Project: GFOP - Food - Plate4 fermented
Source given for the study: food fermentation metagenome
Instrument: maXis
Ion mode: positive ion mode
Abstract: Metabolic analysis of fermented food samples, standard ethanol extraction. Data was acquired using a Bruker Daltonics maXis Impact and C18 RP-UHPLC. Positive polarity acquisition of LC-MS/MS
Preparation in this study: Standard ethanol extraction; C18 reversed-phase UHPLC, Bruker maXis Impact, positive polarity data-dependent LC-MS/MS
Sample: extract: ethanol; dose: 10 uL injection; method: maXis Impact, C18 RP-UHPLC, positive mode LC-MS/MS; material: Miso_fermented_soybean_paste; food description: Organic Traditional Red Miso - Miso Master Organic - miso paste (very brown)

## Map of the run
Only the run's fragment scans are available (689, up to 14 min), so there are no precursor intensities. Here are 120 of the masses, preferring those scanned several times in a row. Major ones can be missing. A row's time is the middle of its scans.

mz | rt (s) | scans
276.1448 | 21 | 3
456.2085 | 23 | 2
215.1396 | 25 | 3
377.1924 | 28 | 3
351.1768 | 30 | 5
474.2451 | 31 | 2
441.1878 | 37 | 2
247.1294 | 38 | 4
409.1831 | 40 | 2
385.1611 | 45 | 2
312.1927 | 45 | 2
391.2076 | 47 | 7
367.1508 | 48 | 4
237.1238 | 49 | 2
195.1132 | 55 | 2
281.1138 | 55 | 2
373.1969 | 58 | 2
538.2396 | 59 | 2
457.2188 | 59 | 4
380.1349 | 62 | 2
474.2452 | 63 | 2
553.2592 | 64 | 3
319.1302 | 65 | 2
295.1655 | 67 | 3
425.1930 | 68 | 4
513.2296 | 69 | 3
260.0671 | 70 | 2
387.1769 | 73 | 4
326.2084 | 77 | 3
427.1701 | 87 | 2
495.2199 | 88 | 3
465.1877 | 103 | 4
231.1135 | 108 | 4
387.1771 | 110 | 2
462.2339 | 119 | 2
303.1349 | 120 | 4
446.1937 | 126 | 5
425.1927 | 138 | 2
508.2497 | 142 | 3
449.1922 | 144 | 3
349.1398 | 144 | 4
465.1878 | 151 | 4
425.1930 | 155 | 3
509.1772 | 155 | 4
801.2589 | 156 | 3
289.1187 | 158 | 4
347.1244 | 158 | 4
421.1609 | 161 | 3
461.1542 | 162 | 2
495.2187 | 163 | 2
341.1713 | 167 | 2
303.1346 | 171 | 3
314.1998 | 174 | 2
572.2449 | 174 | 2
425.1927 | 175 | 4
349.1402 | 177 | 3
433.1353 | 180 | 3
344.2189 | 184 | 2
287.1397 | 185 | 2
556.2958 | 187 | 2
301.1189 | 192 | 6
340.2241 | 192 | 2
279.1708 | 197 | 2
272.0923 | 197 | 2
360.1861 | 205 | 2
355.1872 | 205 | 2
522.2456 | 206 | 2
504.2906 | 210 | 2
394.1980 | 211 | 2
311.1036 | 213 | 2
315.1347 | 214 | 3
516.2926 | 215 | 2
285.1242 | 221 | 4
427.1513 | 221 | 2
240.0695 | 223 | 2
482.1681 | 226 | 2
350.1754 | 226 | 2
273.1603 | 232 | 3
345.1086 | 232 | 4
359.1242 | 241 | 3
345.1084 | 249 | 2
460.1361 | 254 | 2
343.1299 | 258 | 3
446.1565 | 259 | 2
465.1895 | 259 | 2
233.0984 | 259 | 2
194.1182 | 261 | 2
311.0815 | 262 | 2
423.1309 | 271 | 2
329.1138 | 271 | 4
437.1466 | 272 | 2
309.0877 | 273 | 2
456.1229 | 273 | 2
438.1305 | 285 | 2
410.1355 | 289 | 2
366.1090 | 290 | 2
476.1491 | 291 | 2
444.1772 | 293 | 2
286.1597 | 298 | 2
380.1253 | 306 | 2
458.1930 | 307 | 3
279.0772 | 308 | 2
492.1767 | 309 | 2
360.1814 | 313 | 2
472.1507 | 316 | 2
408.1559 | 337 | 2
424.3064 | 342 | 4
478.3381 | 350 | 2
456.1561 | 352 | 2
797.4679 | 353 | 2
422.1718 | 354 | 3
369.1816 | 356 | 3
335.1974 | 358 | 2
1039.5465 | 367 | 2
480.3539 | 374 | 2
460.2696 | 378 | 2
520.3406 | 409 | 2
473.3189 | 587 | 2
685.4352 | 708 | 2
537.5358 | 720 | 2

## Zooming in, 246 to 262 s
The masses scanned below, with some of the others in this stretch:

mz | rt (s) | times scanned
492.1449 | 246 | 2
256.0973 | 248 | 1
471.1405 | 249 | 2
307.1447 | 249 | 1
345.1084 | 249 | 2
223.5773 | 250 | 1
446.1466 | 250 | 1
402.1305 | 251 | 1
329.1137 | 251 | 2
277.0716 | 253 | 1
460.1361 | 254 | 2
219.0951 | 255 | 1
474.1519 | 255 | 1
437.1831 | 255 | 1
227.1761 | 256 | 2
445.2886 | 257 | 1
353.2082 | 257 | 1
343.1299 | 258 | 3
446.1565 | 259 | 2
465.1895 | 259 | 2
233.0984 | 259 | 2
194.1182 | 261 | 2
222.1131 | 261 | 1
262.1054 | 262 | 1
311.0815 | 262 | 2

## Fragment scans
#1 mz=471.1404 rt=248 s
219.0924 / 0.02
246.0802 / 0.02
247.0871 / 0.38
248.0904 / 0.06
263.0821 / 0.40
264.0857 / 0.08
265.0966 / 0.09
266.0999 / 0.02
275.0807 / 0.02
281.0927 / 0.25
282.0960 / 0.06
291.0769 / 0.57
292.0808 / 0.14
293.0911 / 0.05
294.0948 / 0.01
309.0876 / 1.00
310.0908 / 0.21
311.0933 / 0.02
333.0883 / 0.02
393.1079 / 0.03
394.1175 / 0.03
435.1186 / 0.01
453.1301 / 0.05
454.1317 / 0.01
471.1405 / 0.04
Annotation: Likely formula C23H22N2O9 ([M+H]+, ion C23H23N2O9+).
Peak assignments: m/z 247.0871 C16H11N2O+; m/z 263.0821 C16H11N2O2+; m/z 281.0927 C16H13N2O3+ loss of C7H10O6; m/z 291.0769 C17H11N2O3+ loss of C6H12O6; m/z 309.0876 C17H13N2O4+ loss of C6H10O5; m/z 453.1301 C23H21N2O8+ loss of H2O; m/z 471.1405 precursor

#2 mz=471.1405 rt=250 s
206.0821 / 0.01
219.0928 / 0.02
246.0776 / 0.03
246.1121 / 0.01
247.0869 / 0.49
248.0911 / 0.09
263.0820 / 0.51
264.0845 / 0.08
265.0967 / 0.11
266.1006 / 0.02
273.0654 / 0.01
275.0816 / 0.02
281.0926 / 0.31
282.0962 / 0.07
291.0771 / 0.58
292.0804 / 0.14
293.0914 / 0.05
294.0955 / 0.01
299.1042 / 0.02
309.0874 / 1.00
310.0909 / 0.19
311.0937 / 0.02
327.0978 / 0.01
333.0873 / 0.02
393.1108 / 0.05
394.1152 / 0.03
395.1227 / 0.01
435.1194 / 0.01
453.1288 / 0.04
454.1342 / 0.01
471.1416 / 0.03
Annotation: Likely formula C23H22N2O9 ([M+H]+, ion C23H23N2O9+).
Peak assignments: m/z 247.0869 C16H11N2O+; m/z 263.0820 C16H11N2O2+; m/z 281.0926 C16H13N2O3+ loss of C7H10O6; m/z 291.0771 C17H11N2O3+ loss of C6H12O6; m/z 309.0874 C17H13N2O4+ loss of C6H10O5; m/z 471.1416 precursor

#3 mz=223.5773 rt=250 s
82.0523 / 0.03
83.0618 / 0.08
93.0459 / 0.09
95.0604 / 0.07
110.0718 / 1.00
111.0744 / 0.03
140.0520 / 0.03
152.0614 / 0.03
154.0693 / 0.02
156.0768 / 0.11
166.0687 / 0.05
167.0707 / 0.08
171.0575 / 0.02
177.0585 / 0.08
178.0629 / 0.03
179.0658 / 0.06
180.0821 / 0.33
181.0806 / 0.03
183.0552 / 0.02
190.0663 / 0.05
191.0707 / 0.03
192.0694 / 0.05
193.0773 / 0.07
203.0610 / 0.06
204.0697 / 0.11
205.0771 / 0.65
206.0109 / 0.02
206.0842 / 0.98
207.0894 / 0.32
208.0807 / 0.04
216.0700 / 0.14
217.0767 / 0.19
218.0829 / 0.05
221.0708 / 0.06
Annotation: No confident match or formula.

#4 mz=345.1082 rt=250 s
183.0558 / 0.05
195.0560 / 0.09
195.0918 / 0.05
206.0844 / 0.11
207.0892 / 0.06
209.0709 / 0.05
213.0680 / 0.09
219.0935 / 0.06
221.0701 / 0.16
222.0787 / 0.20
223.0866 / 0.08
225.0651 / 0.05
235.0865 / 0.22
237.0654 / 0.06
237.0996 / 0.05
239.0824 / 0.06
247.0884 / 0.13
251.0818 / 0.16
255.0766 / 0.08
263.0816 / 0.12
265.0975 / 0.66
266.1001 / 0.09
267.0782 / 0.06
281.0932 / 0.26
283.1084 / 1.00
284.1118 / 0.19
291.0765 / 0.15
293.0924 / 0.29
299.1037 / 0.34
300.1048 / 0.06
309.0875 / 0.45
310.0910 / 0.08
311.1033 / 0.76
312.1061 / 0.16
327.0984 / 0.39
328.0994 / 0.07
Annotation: Likely formula C17H16N2O6 ([M+H]+, ion C17H17N2O6+).
Peak assignments: m/z 183.0558 C11H7N2O+ loss of C6H10O5; m/z 195.0560 C12H7N2O+ loss of C5H10O5; m/z 195.0918 C13H11N2+ loss of C4H6O6; m/z 206.0844 C14H10N2+•; m/z 209.0709 C13H9N2O+ loss of C4H8O5; m/z 222.0787 C14H10N2O+•; m/z 223.0866 C14H11N2O+ loss of C3H6O5; m/z 235.0865 C15H11N2O+ loss of C2H6O5; m/z 239.0824 C14H11N2O2+ loss of C3H6O4; m/z 247.0884 C16H11N2O+; m/z 251.0818 C15H11N2O2+ loss of C2H6O4; m/z 255.0766 C14H11N2O3+ loss of C3H6O3; m/z 263.0816 C16H11N2O2+; m/z 265.0975 C16H13N2O2+ loss of CH4O4; m/z 267.0782 C15H11N2O3+ loss of C2H6O3; m/z 281.0932 C16H13N2O3+ loss of CH2O2 + H2O; m/z 283.1084 C16H15N2O3+ loss of CH2O3; m/z 291.0765 C17H11N2O3+ loss of 3 H2O; m/z 299.1037 C16H15N2O4+ loss of CH2O2; m/z 309.0875 C17H13N2O4+ loss of 2 H2O; m/z 327.0984 C17H15N2O5+ loss of H2O

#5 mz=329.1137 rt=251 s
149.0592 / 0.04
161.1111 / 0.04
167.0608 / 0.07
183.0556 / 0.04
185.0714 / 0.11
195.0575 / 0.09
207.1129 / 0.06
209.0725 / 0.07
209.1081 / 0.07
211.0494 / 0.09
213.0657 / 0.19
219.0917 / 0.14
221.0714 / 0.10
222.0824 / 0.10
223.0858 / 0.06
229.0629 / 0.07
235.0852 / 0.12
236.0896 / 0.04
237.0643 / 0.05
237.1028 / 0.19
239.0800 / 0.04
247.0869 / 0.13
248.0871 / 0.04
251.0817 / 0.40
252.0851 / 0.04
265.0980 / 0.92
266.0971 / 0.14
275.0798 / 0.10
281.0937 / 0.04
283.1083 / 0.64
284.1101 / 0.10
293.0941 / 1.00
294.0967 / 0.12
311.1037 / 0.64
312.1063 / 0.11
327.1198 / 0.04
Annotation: Likely formula C17H16N2O5 ([M+H]+, ion C17H17N2O5+). Likely class: Harmala alkaloids.
Ranked candidates for C17H16N2O5 [M+H]+: O=C(O)c1cc2c([nH]c3ccccc32)c(C(=O)CCC(O)CO)n1 (in silico): 0.17; something else: 0.83
Peak assignments: m/z 167.0608 C11H7N2+ loss of C6H10O5; m/z 183.0556 C11H7N2O+ loss of C6H10O4; m/z 185.0714 C11H9N2O+ loss of C6H8O4; m/z 209.0725 C13H9N2O+ loss of C4H8O4; m/z 209.1081 C14H13N2+ loss of C3H4O5; m/z 213.0657 C12H9N2O2+ loss of C5H8O3; m/z 219.0917 C15H11N2+ loss of C2H6O5; m/z 221.0714 C14H9N2O+ loss of C3H8O4; m/z 235.0852 C12H13NO4+•; m/z 237.1028 C15H13N2O+ loss of C2H4O4; m/z 247.0869 C16H11N2O+; m/z 251.0817 C15H11N2O2+ loss of C2H6O3; m/z 265.0980 C16H13N2O2+ loss of CH2O2 + H2O; m/z 281.0937 C16H13N2O3+ loss of CH4O2; m/z 283.1083 C16H15N2O3+ loss of CH2O2; m/z 311.1037 C17H15N2O4+ loss of H2O

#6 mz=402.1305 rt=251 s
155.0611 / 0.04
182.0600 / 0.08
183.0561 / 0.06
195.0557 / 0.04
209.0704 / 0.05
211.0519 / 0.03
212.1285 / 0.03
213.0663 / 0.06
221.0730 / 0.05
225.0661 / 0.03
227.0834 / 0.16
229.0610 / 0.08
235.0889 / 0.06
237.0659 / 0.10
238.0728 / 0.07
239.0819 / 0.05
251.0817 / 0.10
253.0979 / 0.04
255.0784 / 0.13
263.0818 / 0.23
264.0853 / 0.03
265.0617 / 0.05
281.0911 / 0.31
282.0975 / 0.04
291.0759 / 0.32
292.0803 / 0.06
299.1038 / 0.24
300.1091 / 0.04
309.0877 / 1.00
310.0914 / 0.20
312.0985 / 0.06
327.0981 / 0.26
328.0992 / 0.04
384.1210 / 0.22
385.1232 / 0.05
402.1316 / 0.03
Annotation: Likely formula C19H19N3O7 ([M+H]+, ion C19H20N3O7+).
Peak assignments: m/z 155.0611 C10H7N2+; m/z 182.0600 C12H8NO+; m/z 183.0561 C11H7N2O+; m/z 213.0663 C12H9N2O2+ loss of C7H11NO5; m/z 229.0610 C12H9N2O3+ loss of C7H11NO4; m/z 237.0659 C14H9N2O2+ loss of C5H11NO5; m/z 239.0819 C14H11N2O2+ loss of C5H9NO5; m/z 251.0817 C15H11N2O2+ loss of C4H9NO5; m/z 253.0979 C15H13N2O2+ loss of C4H7NO5; m/z 263.0818 C16H11N2O2+ loss of C3H9NO5; m/z 265.0617 C15H9N2O3+ loss of C4H11NO4; m/z 281.0911 C13H15NO6+•; m/z 282.0975 C13H16NO6+ loss of C6H4N2O; m/z 299.1038 C16H15N2O4+ loss of C3H5NO3; m/z 309.0877 C17H13N2O4+ loss of C2H7NO3; m/z 327.0981 C17H15N2O5+ loss of C2H5NO2; m/z 384.1210 C19H18N3O6+ loss of H2O; m/z 402.1316 precursor

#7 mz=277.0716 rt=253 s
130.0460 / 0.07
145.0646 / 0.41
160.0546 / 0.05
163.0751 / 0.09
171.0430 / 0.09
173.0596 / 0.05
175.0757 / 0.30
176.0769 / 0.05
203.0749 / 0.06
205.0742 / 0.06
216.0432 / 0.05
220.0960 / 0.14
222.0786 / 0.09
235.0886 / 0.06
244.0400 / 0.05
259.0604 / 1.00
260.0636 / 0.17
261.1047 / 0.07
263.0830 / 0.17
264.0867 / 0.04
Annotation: Composition C14H13O6+; not identified further.
Peak assignments: m/z 145.0646 C10H9O+ loss of C4H4O5; m/z 163.0751 C10H11O2+ loss of C4H2O4; m/z 173.0596 C11H9O2+ loss of C3H4O4; m/z 175.0757 C11H11O2+ loss of C3H2O4; m/z 259.0604 C14H11O5+ loss of H2O

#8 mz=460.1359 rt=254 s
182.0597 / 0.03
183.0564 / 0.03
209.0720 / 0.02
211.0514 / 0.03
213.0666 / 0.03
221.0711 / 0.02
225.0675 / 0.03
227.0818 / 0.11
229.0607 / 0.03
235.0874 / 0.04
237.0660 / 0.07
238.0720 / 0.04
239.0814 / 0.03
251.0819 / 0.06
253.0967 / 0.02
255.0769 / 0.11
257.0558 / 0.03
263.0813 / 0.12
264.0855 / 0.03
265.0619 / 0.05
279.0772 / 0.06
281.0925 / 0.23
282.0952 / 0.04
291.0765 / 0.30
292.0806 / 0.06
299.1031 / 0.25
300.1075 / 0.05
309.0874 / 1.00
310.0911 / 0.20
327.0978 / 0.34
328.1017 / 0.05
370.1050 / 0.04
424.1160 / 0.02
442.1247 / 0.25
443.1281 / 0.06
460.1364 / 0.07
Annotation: Composition C21H22N3O9+; not identified further. Likely class: Carboxylic acids and derivatives.
Peak assignments: m/z 227.0818 C13H11N2O2+; m/z 235.0874 C15H11N2O+; m/z 237.0660 C14H9N2O2+; m/z 251.0819 C15H11N2O2+; m/z 255.0769 C14H11N2O3+; m/z 265.0619 C15H9N2O3+ loss of C6H13NO6; m/z 279.0772 C16H11N2O3+ loss of C5H11NO6; m/z 281.0925 C16H13N2O3+ loss of C5H9NO6; m/z 291.0765 C17H11N2O3+ loss of C4H11NO6; m/z 299.1031 C16H15N2O4+ loss of C5H7NO5; m/z 309.0874 C17H13N2O4+ loss of C4H9NO5; m/z 327.0978 C17H15N2O5+ loss of C4H7NO4; m/z 442.1247 C21H20N3O8+ loss of H2O; m/z 460.1364 precursor

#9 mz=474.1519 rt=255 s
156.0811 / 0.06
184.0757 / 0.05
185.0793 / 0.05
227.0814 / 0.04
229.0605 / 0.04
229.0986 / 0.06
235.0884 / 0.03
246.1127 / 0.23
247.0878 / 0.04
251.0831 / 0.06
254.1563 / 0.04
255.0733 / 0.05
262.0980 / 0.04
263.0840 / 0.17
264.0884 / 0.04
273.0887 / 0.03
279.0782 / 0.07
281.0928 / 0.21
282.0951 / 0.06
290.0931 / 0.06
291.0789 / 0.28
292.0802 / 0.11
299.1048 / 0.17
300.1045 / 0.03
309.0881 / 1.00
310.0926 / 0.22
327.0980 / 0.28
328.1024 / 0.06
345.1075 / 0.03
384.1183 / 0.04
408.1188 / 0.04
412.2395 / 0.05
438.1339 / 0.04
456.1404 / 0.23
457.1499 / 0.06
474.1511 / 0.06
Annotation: Likely formula C22H23N3O9 ([M+H]+, ion C22H24N3O9+). Likely class: Carboxylic acids and derivatives.
Ranked candidates for C22H23N3O9 [M+H]+: O=C(O)CCC(NC(=O)c1cc2c([nH]c3ccccc32)c(C(=O)CC(O)C(O)CO)n1)C(=O)O (in silico): 0.11; something else: 0.89
Peak assignments: m/z 156.0811 C11H10N+; m/z 184.0757 C12H10NO+; m/z 227.0814 C13H11N2O2+; m/z 229.0986 C13H13N2O2+; m/z 246.1127 C14H16NO3+; m/z 247.0878 C16H11N2O+; m/z 251.0831 C15H11N2O2+; m/z 279.0782 C16H11N2O3+ loss of C6H13NO6; m/z 281.0928 C16H13N2O3+ loss of C6H11NO6; m/z 290.0931 C17H12N3O2+ loss of C5H12O7; m/z 309.0881 C17H13N2O4+ loss of C5H11NO5; m/z 327.0980 C17H15N2O5+ loss of C5H9NO4; m/z 456.1404 C22H22N3O8+ loss of H2O; m/z 474.1511 precursor

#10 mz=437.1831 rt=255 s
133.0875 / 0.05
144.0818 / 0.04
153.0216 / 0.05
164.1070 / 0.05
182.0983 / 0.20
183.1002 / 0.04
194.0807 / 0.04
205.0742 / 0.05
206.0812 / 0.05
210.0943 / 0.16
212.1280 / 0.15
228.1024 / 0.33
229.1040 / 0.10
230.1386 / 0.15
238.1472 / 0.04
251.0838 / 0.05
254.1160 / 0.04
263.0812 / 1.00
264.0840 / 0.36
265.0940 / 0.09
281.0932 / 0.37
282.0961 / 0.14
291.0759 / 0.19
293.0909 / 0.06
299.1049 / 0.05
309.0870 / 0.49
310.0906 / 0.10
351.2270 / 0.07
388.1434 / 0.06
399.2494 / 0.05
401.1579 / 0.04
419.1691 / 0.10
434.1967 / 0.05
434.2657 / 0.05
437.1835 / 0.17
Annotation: Composition C23H25N4O5+; not identified further.

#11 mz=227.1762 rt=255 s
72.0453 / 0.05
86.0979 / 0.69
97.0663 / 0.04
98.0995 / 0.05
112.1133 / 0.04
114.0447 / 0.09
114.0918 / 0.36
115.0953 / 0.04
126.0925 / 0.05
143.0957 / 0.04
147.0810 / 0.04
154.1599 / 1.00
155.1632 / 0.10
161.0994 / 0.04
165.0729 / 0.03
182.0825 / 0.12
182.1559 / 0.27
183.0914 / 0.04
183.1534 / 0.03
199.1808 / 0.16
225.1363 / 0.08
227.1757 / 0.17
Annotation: Best ion formula, uncertain: C12H23N2O2+. A better scan would help confirm this.
Ranked candidates for C12H22N2O2 [M+H]+: Cyclo(L-leucyl-leucyl), CC(C)CC1NC(=O)C(CC(C)C)NC1=O: 0.06; Cyclo-(Leu-Ile), CCC(C)C1N=C(O)C(CC(C)C)N=C1O: 0.04; something else: 0.90
Peak assignments: m/z 72.0453 C3H6NO+ loss of C9H17NO; m/z 114.0918 C6H12NO+ loss of C6H11NO; m/z 126.0925 C7H12NO+ loss of C5H11NO; m/z 154.1599 C10H20N+ loss of C2H3NO2; m/z 199.1808 C11H23N2O+ loss of CO; m/z 227.1757 precursor

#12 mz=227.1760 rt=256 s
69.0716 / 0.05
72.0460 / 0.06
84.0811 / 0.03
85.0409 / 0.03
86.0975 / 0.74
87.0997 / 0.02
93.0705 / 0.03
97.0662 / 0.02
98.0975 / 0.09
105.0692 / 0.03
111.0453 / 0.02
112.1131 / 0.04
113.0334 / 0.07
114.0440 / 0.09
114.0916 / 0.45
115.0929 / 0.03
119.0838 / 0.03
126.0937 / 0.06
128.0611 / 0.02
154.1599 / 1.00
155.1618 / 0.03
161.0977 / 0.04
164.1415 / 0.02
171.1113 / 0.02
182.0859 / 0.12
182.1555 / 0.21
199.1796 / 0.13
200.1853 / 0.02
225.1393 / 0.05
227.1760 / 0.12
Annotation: Best ion formula, uncertain: C12H23N2O2+. A better scan would help confirm this.
Ranked candidates for C12H22N2O2 [M+H]+: Cyclo(L-leucyl-leucyl), CC(C)CC1NC(=O)C(CC(C)C)NC1=O: 0.06; Cyclo-(Leu-Ile), CCC(C)C1N=C(O)C(CC(C)C)N=C1O: 0.04; something else: 0.90
Peak assignments: m/z 86.0975 C5H12N+ loss of C7H11NO2; m/z 98.0975 C6H12N+ loss of C6H11NO2; m/z 112.1131 C7H14N+ loss of C5H9NO2; m/z 114.0916 C6H12NO+ loss of C6H11NO; m/z 154.1599 C10H20N+ loss of C2H3NO2; m/z 182.1555 C11H20NO+ loss of CH3NO; m/z 227.1760 precursor

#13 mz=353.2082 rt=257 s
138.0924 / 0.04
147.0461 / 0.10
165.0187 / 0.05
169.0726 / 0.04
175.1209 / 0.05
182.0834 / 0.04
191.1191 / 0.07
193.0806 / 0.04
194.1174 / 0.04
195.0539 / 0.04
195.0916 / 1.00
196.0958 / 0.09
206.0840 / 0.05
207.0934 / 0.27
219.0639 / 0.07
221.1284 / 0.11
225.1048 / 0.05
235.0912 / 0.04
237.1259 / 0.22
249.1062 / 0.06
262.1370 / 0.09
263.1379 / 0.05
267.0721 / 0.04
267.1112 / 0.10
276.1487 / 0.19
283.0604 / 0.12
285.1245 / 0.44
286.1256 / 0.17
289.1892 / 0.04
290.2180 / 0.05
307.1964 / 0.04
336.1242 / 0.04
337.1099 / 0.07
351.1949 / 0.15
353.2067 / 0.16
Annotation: Best ion formula, uncertain: C18H29N2O5+. A better scan would help confirm this. Much of the strong signal is not assigned to this ion.

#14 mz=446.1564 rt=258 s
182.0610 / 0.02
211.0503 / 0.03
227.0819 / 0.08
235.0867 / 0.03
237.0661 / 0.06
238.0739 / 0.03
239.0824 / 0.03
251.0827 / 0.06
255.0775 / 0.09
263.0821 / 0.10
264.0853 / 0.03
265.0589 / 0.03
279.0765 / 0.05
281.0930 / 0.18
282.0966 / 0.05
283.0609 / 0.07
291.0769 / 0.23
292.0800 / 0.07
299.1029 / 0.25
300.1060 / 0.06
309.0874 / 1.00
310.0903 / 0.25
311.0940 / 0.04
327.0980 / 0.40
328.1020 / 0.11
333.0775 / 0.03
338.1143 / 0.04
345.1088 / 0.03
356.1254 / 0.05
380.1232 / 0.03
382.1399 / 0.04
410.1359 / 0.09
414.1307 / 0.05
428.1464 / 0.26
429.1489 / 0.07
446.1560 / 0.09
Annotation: Likely formula C21H23N3O8 ([M+H]+, ion C21H24N3O8+). Likely class: Harmala alkaloids.
Ranked candidates for C21H23N3O8 [M+H]+: CC(O)C(NC(=O)c1cc2c([nH]c3ccccc32)c(C(=O)CC(O)C(O)CO)n1)C(=O)O (in silico): 0.12; something else: 0.88
Peak assignments: m/z 227.0819 C13H11N2O2+; m/z 237.0661 C14H9N2O2+; m/z 251.0827 C15H11N2O2+ loss of C6H13NO6; m/z 255.0775 C14H11N2O3+ loss of C7H13NO5; m/z 263.0821 C16H11N2O2+ loss of C5H13NO6; m/z 279.0765 C16H11N2O3+ loss of C5H13NO5; m/z 281.0930 C16H13N2O3+ loss of C5H11NO5; m/z 283.0609 C16H11O5+ loss of C5H13N3O3; m/z 299.1029 C16H15N2O4+ loss of C5H9NO4; m/z 309.0874 C17H13N2O4+ loss of C4H11NO4; m/z 327.0980 C17H15N2O5+ loss of C4H9NO3; m/z 356.1254 C18H18N3O5+ loss of C3H6O3; m/z 382.1399 C20H20N3O5+ loss of CH2O2 + H2O; m/z 410.1359 C21H20N3O6+ loss of 2 H2O; m/z 414.1307 C20H20N3O7+ loss of CH4O; m/z 428.1464 C21H22N3O7+ loss of H2O; m/z 446.1560 precursor

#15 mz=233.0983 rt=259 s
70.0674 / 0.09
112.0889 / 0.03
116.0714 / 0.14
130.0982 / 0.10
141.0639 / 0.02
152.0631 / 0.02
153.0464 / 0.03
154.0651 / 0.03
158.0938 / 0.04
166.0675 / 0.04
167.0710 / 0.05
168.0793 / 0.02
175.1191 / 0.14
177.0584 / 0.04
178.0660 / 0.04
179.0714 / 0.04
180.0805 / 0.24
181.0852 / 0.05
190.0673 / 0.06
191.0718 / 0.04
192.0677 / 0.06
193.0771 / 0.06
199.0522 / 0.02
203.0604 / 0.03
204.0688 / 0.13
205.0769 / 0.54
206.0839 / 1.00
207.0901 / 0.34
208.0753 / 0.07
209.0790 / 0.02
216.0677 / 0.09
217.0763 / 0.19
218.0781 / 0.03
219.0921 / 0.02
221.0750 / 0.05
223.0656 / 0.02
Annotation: Unassigned.

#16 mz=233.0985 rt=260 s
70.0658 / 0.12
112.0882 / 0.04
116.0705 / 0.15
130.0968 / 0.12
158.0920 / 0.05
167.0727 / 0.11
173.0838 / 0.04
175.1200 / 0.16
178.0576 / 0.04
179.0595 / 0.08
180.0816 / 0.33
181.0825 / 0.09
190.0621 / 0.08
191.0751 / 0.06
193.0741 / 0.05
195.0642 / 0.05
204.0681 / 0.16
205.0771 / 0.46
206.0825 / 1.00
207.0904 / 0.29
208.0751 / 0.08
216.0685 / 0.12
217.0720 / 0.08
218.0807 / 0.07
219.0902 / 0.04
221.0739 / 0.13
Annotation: Not annotated.

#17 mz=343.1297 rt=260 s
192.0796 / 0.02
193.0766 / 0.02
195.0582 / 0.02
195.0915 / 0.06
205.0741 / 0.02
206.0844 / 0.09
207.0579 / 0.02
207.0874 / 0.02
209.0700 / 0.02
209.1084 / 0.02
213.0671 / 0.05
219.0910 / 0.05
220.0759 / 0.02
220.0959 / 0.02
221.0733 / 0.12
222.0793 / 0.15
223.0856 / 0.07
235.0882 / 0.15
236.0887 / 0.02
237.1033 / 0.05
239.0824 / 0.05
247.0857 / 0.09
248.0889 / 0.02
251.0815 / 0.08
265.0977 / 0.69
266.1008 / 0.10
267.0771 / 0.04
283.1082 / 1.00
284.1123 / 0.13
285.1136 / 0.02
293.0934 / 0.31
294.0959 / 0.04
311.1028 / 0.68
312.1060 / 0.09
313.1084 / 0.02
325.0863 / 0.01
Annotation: Likely formula C18H18N2O5 ([M+H]+, ion C18H19N2O5+).
Peak assignments: m/z 195.0915 C13H11N2+ loss of C5H8O5; m/z 213.0671 C12H9N2O2+ loss of C6H10O3; m/z 222.0793 C14H10N2O+•; m/z 235.0882 C15H11N2O+ loss of C3H8O4; m/z 237.1033 C15H13N2O+ loss of C3H6O4; m/z 239.0824 C14H11N2O2+ loss of C4H8O3; m/z 251.0815 C15H11N2O2+ loss of C3H8O3; m/z 265.0977 C16H13N2O2+ loss of C2H6O3; m/z 283.1082 C16H15N2O3+ loss of C2H4O2; m/z 293.0934 C17H13N2O3+; m/z 311.1028 C17H15N2O4+ loss of CH4O

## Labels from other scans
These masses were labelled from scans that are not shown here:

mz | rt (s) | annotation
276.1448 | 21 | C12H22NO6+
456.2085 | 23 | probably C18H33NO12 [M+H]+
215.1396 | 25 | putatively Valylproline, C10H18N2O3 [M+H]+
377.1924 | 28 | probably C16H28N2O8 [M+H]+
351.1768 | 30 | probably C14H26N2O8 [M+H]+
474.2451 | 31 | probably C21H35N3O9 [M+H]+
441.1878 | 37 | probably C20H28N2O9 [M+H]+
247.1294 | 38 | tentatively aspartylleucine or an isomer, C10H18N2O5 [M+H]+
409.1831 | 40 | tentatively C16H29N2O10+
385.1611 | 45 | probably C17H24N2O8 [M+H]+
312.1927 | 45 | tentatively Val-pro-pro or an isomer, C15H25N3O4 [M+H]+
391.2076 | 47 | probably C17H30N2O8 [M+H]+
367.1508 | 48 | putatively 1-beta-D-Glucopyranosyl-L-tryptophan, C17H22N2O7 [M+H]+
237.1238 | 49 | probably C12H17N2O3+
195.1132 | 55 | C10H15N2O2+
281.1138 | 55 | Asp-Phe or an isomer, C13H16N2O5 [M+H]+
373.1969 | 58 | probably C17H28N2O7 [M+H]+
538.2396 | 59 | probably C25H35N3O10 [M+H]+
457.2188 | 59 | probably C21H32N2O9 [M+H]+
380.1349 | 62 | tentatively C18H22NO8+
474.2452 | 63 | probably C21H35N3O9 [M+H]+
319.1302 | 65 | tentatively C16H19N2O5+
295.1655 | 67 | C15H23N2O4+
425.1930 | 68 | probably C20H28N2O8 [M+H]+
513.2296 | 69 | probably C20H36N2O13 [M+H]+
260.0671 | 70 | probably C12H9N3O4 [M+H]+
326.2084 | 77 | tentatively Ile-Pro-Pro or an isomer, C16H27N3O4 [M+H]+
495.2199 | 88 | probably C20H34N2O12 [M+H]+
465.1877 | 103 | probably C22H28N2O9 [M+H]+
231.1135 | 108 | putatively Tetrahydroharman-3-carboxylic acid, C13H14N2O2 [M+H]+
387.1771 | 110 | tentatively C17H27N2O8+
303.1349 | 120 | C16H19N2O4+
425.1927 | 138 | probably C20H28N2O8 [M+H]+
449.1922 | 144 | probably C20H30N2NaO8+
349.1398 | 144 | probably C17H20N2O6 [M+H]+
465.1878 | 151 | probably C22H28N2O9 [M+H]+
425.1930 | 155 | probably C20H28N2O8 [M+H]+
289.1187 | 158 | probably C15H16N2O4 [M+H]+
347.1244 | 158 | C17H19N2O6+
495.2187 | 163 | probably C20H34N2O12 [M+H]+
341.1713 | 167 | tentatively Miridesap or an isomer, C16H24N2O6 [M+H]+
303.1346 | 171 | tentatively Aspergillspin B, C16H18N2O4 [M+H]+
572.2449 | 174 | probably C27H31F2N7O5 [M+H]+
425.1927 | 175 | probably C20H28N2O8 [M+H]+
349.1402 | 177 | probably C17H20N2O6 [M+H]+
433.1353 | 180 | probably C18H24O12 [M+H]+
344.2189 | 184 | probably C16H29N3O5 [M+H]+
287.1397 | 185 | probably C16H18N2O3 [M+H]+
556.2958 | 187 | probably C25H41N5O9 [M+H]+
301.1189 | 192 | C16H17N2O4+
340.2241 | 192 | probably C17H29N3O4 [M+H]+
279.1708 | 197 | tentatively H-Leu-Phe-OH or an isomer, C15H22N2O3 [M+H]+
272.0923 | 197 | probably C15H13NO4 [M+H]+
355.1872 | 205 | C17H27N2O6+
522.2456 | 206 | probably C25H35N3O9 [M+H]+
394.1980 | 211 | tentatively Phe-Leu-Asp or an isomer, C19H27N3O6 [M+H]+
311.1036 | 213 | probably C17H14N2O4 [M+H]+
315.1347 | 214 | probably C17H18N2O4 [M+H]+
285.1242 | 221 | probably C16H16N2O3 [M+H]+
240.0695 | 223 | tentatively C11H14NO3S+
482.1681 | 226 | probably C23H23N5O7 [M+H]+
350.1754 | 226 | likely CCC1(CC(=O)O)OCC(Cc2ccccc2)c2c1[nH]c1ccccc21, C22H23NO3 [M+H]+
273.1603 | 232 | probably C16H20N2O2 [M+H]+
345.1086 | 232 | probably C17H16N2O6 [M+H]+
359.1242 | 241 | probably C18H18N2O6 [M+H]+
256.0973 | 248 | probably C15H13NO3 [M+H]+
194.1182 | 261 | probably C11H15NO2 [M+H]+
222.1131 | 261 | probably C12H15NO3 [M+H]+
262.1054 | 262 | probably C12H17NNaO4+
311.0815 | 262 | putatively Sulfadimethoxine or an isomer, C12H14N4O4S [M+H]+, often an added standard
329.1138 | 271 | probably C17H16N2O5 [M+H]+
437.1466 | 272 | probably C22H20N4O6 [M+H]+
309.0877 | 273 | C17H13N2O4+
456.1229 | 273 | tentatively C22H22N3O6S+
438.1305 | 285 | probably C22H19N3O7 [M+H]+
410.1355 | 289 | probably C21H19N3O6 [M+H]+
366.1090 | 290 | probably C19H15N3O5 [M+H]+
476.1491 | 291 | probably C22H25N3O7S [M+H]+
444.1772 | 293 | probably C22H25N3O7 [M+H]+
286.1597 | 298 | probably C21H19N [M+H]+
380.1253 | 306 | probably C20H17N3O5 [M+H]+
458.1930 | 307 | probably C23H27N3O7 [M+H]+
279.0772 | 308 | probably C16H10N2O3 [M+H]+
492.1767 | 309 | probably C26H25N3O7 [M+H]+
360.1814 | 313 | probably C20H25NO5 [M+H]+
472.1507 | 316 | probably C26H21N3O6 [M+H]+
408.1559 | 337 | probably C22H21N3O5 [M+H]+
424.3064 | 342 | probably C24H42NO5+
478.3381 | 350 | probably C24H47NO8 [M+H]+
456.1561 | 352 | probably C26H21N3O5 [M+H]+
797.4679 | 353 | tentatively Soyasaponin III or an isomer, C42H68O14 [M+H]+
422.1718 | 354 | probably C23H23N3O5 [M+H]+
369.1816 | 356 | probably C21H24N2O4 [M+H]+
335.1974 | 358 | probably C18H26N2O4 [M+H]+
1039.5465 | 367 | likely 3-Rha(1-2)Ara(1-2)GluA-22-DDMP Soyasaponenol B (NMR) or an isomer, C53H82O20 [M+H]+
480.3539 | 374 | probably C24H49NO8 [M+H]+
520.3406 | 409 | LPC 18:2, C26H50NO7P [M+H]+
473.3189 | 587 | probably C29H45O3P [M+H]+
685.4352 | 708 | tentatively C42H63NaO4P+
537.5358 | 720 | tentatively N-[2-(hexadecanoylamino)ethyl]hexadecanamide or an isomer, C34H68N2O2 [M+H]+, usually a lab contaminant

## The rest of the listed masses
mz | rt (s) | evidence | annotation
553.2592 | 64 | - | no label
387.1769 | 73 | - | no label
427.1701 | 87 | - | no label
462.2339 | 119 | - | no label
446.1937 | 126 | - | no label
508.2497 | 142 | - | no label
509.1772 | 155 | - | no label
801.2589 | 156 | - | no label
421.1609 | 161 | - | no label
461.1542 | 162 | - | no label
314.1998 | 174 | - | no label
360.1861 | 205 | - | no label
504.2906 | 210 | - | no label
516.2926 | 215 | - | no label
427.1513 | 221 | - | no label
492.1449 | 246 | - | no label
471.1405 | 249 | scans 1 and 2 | probably C23H22N2O9 [M+H]+
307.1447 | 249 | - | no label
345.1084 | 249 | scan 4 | probably C17H16N2O6 [M+H]+
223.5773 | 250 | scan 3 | no label
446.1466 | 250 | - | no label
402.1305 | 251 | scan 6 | probably C19H19N3O7 [M+H]+
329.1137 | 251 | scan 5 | probably C17H16N2O5 [M+H]+
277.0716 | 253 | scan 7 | C14H13O6+
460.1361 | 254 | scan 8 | C21H22N3O9+
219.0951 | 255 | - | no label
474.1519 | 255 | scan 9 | probably C22H23N3O9 [M+H]+
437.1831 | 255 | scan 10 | probably C23H25N4O5+
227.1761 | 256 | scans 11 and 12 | tentatively C12H23N2O2+
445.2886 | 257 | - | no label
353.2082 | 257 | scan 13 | tentatively C18H29N2O5+ (the spectrum may be mixed)
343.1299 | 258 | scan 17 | probably C18H18N2O5 [M+H]+
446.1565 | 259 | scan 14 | probably C21H23N3O8 [M+H]+
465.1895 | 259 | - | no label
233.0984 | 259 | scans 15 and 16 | no label
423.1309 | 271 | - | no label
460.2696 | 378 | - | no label